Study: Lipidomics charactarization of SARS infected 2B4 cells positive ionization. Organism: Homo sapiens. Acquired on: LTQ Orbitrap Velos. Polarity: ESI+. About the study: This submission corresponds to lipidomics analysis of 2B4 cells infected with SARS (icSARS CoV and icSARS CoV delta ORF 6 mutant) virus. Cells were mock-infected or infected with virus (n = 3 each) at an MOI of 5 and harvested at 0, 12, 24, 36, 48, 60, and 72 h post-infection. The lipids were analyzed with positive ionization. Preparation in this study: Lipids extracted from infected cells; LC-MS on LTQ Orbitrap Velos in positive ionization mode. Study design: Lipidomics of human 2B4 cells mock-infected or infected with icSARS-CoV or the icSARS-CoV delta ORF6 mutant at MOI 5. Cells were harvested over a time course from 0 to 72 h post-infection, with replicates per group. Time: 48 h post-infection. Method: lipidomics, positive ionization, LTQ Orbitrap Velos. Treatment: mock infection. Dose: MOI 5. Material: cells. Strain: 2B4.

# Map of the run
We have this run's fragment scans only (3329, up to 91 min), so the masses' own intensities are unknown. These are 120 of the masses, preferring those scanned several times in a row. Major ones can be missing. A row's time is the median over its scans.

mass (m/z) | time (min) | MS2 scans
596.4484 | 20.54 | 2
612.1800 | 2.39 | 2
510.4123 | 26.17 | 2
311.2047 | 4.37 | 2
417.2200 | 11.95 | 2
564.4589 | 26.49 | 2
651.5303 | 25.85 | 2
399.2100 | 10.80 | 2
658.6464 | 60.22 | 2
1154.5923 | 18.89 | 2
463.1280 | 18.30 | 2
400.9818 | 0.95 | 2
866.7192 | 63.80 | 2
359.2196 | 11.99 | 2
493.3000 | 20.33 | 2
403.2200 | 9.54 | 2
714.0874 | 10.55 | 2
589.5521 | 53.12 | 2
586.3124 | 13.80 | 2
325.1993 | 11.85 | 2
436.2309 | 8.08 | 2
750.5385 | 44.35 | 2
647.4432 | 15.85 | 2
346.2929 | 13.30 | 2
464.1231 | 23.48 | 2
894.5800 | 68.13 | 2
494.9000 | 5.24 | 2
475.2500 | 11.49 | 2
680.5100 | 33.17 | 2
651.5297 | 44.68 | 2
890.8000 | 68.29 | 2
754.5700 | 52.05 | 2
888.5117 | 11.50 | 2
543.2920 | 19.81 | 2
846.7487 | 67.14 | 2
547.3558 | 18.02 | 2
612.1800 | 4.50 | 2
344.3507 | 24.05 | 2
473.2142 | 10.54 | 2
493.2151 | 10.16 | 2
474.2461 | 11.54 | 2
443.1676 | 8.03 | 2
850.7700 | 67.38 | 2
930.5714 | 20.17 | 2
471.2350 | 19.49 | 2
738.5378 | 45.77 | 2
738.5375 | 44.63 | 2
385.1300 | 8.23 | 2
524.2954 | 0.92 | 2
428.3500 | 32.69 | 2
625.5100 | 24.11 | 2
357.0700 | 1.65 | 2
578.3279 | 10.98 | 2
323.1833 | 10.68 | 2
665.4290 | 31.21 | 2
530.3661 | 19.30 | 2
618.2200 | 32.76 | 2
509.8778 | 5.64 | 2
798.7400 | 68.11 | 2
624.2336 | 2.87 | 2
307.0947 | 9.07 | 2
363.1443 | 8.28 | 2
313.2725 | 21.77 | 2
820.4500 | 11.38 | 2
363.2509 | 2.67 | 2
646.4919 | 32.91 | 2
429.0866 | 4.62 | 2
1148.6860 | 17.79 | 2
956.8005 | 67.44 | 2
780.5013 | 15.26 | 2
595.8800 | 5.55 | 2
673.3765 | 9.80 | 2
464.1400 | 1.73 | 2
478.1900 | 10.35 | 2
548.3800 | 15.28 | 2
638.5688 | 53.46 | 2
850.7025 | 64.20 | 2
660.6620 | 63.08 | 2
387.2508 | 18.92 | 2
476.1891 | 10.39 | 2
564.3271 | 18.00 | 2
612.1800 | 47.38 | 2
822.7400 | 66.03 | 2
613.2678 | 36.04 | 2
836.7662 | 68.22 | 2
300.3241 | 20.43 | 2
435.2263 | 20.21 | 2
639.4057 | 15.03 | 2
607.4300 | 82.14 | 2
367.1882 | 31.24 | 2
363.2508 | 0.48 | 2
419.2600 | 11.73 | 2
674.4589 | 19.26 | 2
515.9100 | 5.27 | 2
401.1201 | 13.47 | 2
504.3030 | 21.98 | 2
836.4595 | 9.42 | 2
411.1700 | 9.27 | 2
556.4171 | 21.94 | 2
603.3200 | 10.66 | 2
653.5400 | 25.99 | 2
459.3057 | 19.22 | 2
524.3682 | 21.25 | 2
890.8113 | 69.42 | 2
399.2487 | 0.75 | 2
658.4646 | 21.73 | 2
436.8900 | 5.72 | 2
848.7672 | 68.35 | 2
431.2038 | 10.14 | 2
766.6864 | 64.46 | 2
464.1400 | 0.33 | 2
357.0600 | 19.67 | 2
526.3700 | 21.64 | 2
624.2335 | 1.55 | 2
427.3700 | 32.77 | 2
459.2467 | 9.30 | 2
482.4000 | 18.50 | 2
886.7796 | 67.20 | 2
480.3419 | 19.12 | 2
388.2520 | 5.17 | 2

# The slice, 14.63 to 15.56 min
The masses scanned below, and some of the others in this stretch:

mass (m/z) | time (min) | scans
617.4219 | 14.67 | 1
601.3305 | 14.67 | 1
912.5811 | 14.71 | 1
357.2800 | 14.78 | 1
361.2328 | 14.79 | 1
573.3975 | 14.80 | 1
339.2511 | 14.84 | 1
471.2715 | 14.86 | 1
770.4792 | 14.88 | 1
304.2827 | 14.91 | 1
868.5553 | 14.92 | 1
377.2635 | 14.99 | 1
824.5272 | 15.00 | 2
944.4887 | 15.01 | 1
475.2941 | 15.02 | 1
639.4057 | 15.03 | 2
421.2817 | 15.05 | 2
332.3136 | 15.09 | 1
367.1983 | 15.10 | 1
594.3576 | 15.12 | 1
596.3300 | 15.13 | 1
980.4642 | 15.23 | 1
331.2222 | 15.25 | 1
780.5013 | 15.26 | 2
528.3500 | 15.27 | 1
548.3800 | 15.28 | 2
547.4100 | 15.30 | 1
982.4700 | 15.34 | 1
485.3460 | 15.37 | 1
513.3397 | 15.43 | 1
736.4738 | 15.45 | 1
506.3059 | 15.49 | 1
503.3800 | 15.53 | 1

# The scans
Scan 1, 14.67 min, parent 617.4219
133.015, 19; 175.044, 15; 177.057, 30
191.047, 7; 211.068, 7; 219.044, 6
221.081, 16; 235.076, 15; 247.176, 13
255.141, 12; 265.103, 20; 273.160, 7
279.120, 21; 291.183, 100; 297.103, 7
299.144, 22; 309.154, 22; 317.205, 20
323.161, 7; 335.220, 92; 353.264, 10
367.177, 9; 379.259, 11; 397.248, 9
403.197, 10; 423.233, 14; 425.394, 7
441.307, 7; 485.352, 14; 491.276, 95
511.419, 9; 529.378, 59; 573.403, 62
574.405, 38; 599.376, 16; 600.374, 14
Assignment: Ion formula C33H61O10+; adduct and structure open. A better scan would help confirm this.

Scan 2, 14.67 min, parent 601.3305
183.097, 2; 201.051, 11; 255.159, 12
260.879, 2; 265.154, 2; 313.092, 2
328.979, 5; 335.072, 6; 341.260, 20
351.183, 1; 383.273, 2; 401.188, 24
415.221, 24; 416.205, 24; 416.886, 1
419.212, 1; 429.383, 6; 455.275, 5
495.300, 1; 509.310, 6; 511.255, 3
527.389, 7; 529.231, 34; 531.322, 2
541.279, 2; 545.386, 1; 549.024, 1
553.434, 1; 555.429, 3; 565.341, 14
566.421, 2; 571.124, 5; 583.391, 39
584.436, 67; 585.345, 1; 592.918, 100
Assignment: Ion formula C27H54O12P+; adduct and structure open. A better scan would help confirm this. Some main peaks are unassigned, so the spectrum may be mixed.

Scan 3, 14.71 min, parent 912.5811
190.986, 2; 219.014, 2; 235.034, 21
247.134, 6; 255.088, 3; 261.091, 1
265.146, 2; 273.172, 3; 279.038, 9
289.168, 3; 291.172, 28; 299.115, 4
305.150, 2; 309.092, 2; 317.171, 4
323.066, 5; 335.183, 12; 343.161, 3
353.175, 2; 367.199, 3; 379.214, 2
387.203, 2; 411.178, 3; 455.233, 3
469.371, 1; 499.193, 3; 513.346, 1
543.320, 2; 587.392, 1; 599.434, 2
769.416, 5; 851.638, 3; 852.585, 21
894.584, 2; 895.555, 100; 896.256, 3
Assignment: Ion C45H86NO17+, likely [M+NH4]+ of C45H82O17; structure open. A better scan would help confirm this.
Peak formulas, by exact mass:
- 291.172 C21H23O+
- 335.183 C19H27O5+
- 769.416 C36H65O17+
- 895.555 C45H83O17+
Possible structures for C45H82O17 [M+NH4]+ (probability):
- CCCCCCCCCc1ccc(OCCOCCOCCOCCOCCOCCOCCOCCOCCOCCOCCOCCOCCOCCOCC(=O)O)cc1 (in silico) (14%)
- CCC(C)CCC(CC)c1ccc(OCCOCCOCCOCCOCCOCCOCCOCCOCCOCCOCCOCCOCCOCCOCC(=O)O)cc1 (4%)
- something else (82%)

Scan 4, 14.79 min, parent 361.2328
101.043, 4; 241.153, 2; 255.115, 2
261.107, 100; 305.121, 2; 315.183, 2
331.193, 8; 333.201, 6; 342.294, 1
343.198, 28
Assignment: Tentative composition C20H34NaO4+. Another ion of the same compound would help confirm this. Some main peaks are unassigned, so the spectrum may be mixed.

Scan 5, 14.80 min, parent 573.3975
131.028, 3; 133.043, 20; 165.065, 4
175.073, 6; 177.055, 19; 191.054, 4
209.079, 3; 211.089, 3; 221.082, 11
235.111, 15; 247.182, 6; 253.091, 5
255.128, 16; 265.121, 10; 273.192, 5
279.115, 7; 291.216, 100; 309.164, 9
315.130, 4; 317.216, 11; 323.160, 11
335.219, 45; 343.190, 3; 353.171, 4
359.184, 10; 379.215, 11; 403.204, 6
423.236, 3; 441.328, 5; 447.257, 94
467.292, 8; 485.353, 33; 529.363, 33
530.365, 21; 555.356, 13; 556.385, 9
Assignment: Ion C31H57O9+, likely [M+H]+ of C31H56O9; structure open. A better scan would help confirm this.
Peak formulas, by exact mass:
- 177.055 C10H9O3+
- 191.054 C7H11O6+
- 235.111 C17H15O+
- 253.091 C9H17O8+
- 265.121 C18H17O2+
- 291.216 C15H31O5+
- 447.257 C22H39O9+
Possible structures for C31H56O9 [M+H]+ (probability):
- CCCCCCCCCc1ccc(OCCOCCOCCOCCOCCOCCOCCOCCO)cc1 (43%)
- CCCCCCC(C)(C)c1ccc(OCCOCCOCCOCCOCCOCCOCCOCCO)cc1 (3%)
- CCC(C)CCC(CC)c1ccc(OCCOCCOCCOCCOCCOCCOCCOCCO)cc1 (3%)
- something else (51%)

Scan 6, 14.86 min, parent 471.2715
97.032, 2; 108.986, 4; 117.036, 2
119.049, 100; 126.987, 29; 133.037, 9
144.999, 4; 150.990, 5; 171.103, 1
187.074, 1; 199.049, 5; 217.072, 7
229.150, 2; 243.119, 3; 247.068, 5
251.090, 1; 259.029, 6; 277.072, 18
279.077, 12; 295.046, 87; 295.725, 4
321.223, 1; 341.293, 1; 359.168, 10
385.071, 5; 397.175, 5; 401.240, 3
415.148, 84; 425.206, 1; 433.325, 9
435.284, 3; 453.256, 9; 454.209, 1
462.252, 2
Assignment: Tentative composition C28H39O6+. Some main peaks are unassigned, so the spectrum may be mixed.

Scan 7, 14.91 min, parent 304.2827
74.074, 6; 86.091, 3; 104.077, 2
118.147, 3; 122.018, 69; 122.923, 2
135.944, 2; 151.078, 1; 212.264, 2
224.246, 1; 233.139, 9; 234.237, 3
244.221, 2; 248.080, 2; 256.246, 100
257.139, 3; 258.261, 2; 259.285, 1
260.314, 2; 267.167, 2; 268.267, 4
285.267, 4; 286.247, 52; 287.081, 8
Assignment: Tentative composition C17H38NO3+. A better scan would help confirm this. Some main peaks are unassigned, so the spectrum may be mixed.

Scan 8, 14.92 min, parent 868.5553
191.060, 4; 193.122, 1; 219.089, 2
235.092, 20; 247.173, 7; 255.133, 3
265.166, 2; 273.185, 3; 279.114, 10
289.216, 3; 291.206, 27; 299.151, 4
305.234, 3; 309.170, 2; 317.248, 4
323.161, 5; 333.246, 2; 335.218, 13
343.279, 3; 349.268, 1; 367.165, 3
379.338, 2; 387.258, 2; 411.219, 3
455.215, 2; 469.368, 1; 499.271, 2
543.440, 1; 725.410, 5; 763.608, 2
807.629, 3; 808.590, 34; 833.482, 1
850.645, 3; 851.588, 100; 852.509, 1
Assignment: Tentative composition C43H82NO16+. A better scan would help confirm this. Some main peaks are unassigned, so the spectrum may be mixed.

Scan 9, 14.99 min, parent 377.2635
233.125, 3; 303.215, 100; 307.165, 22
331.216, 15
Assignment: Tentative composition C21H38NaO4+. A better scan would help confirm this. Some main peaks are unassigned, so the spectrum may be mixed.

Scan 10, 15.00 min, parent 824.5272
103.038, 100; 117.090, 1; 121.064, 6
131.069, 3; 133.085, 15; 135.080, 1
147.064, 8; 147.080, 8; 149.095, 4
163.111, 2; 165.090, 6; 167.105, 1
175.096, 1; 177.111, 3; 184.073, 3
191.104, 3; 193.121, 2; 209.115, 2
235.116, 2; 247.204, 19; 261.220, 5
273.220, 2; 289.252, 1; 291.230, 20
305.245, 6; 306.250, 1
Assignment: [M+NH4]+ of C41H74O15; best candidate, uncertain: CCCCCCCCCc1ccc(OCCOCCOCCOCCOCCOCCOCCOCCOCCOCCOCCOCCOCC(=O)O)cc1.
Peak formulas, by exact mass:
- 103.038 C4H7O3+
- 121.064 C8H9O+
- 133.085 C6H13O3+
- 147.064 C6H11O4+
- 147.080 C10H11O+
- 149.095 C10H13O+
- 165.090 C10H13O2+
- 247.204 C17H27O+
- 261.220 C18H29O+
- 291.230 C19H31O2+
- 305.245 C20H33O2+
Possible structures for C41H74O15 [M+NH4]+ (probability):
- CCCCCCCCCc1ccc(OCCOCCOCCOCCOCCOCCOCCOCCOCCOCCOCCOCCOCC(=O)O)cc1 (67%)
- CCC(C)CCC(CC)c1ccc(OCCOCCOCCOCCOCCOCCOCCOCCOCCOCCOCCOCCOCC(=O)O)cc1 (7%)
- something else (26%)

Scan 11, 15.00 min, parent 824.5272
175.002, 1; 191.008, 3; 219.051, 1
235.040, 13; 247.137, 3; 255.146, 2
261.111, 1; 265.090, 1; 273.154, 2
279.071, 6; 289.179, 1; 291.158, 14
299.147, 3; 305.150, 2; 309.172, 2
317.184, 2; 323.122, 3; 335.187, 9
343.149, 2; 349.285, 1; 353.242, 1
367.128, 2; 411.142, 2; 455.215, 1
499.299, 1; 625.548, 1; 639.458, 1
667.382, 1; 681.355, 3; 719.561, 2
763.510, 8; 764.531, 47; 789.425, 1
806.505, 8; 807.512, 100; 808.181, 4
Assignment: Ion formula C41H78NO15+; adduct and structure open. A better scan would help confirm this.

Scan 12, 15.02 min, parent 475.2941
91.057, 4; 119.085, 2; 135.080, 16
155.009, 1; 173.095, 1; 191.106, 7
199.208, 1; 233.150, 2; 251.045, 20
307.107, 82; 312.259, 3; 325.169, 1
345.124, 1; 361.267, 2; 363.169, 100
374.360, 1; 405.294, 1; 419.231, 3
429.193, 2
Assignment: Ion C28H44O4P+, likely [M+H]+ of C28H43O4P; structure open. Class: Organic phosphoric acids and derivatives.
Peak formulas, by exact mass:
- 135.080 C9H11O+
- 251.045 C12H12O4P+
- 307.107 C16H20O4P+
- 363.169 C20H28O4P+
Possible structures for C28H43O4P [M+H]+ (probability):
- bis(2,4-ditert-butylphenyl) hydrogen phosphate, CC(C)(C)c1ccc(OP(=O)(O)Oc2ccc(C(C)(C)C)cc2C(C)(C)C)c(C(C)(C)C)c1 (35%)
- something else (65%)

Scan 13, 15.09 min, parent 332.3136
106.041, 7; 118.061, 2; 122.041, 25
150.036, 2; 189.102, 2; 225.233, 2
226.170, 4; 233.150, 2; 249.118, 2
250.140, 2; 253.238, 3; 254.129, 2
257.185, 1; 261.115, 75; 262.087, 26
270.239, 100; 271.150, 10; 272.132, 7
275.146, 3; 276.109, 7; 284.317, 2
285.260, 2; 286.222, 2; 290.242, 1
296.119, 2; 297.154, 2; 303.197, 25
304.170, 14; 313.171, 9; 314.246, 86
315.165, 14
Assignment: Ion formula C19H42NO3+; adduct and structure open. A better scan would help confirm this. Some main peaks are unassigned, so the spectrum may be mixed.

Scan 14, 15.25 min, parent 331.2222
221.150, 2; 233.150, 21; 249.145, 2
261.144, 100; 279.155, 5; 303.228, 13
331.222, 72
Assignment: Precursor loses CO to 303.228. Tentative formulas, best first: C19H32NaO3+, score 0.46. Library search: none.

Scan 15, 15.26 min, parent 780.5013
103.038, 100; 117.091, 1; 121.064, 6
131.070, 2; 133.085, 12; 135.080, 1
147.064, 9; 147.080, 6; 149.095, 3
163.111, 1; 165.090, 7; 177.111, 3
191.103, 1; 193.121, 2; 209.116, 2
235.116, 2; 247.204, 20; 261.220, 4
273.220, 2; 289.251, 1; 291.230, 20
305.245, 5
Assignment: Low-mass fragments fit 133.085 C6H13O3+, 121.064 C8H9O+, 103.038 C4H7O3+. No formula scored well. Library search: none.

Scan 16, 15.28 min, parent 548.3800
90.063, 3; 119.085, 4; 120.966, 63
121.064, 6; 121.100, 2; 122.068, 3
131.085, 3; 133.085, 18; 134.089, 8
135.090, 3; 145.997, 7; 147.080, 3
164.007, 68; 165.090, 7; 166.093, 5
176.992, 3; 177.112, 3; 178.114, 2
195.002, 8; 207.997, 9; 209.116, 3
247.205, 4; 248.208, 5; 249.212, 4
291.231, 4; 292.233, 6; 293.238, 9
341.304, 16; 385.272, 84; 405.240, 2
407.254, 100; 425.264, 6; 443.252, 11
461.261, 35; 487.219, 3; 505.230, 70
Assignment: Low-mass fragments fit 133.085 C6H13O3+, 121.064 C8H9O+. Commonly read as 133.085 (polyethylene glycol unit), though other structures fit. No formula scored well. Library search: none.

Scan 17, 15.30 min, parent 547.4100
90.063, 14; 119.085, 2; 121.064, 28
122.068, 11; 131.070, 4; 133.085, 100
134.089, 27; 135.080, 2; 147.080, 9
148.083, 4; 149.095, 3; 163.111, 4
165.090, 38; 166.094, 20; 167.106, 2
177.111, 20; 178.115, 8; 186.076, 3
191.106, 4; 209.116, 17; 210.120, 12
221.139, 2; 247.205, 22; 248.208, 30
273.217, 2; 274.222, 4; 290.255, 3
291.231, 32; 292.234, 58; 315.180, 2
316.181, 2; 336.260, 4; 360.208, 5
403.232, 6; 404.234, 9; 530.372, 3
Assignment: Low-mass fragments fit 133.085 C6H13O3+, 121.064 C8H9O+. Commonly read as 133.085 (polyethylene glycol unit), though other structures fit. Tentative formulas, best first: C29H59N2O5S+, score 0.12. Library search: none.

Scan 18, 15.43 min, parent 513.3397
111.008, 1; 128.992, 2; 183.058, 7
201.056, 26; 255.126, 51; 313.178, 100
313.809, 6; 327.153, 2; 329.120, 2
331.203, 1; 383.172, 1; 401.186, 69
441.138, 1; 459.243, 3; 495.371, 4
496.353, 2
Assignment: Tentative composition C28H49O8+. A better scan would help confirm this. Some main peaks are unassigned, so the spectrum may be mixed.

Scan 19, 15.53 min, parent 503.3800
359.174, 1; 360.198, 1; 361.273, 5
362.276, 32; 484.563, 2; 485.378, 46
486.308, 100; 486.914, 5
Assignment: Tentative composition C30H51N2O4+. A better scan would help confirm this. Some main peaks are unassigned, so the spectrum may be mixed.

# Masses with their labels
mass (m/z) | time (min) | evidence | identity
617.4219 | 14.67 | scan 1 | probably C33H61O10+
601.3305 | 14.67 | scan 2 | probably C27H54O12P+ (the spectrum may be mixed)
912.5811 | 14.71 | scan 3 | probably C45H82O17 [M+NH4]+
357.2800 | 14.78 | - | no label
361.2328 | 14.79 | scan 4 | tentatively C20H34NaO4+ (the spectrum may be mixed)
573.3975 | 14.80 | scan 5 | probably C31H56O9 [M+H]+
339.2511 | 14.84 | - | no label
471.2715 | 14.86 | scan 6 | tentatively C28H39O6+ (the spectrum may be mixed)
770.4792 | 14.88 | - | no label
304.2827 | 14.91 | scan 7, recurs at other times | tentatively C17H38NO3+ (the spectrum may be mixed) (perhaps background, or a peak's tail)
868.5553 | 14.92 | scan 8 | tentatively C43H82NO16+ (the spectrum may be mixed)
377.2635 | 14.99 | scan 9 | tentatively C21H38NaO4+ (the spectrum may be mixed)
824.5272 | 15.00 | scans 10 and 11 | tentatively CCCCCCCCCc1ccc(OCCOCCOCCOCCOCCOCCOCCOCCOCCOCCOCCOCCOCC(=O)O)cc1, C41H74O15 [M+NH4]+, usually a lab contaminant
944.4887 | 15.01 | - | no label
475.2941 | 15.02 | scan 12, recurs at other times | probably C28H43O4P [M+H]+ (perhaps background, or a peak's tail)
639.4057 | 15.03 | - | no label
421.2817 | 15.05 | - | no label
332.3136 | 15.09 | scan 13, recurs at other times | probably C19H42NO3+ (the spectrum may be mixed) (perhaps background, or a peak's tail)
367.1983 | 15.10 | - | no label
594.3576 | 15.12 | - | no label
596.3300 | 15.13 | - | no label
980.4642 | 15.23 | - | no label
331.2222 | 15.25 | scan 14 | no label
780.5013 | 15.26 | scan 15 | no label
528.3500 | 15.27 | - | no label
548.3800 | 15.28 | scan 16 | no label
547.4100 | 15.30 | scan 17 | no label
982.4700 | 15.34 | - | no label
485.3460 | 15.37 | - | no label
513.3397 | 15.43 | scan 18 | tentatively C28H49O8+ (the spectrum may be mixed)
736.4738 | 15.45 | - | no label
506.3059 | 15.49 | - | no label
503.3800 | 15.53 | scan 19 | tentatively C30H51N2O4+ (the spectrum may be mixed)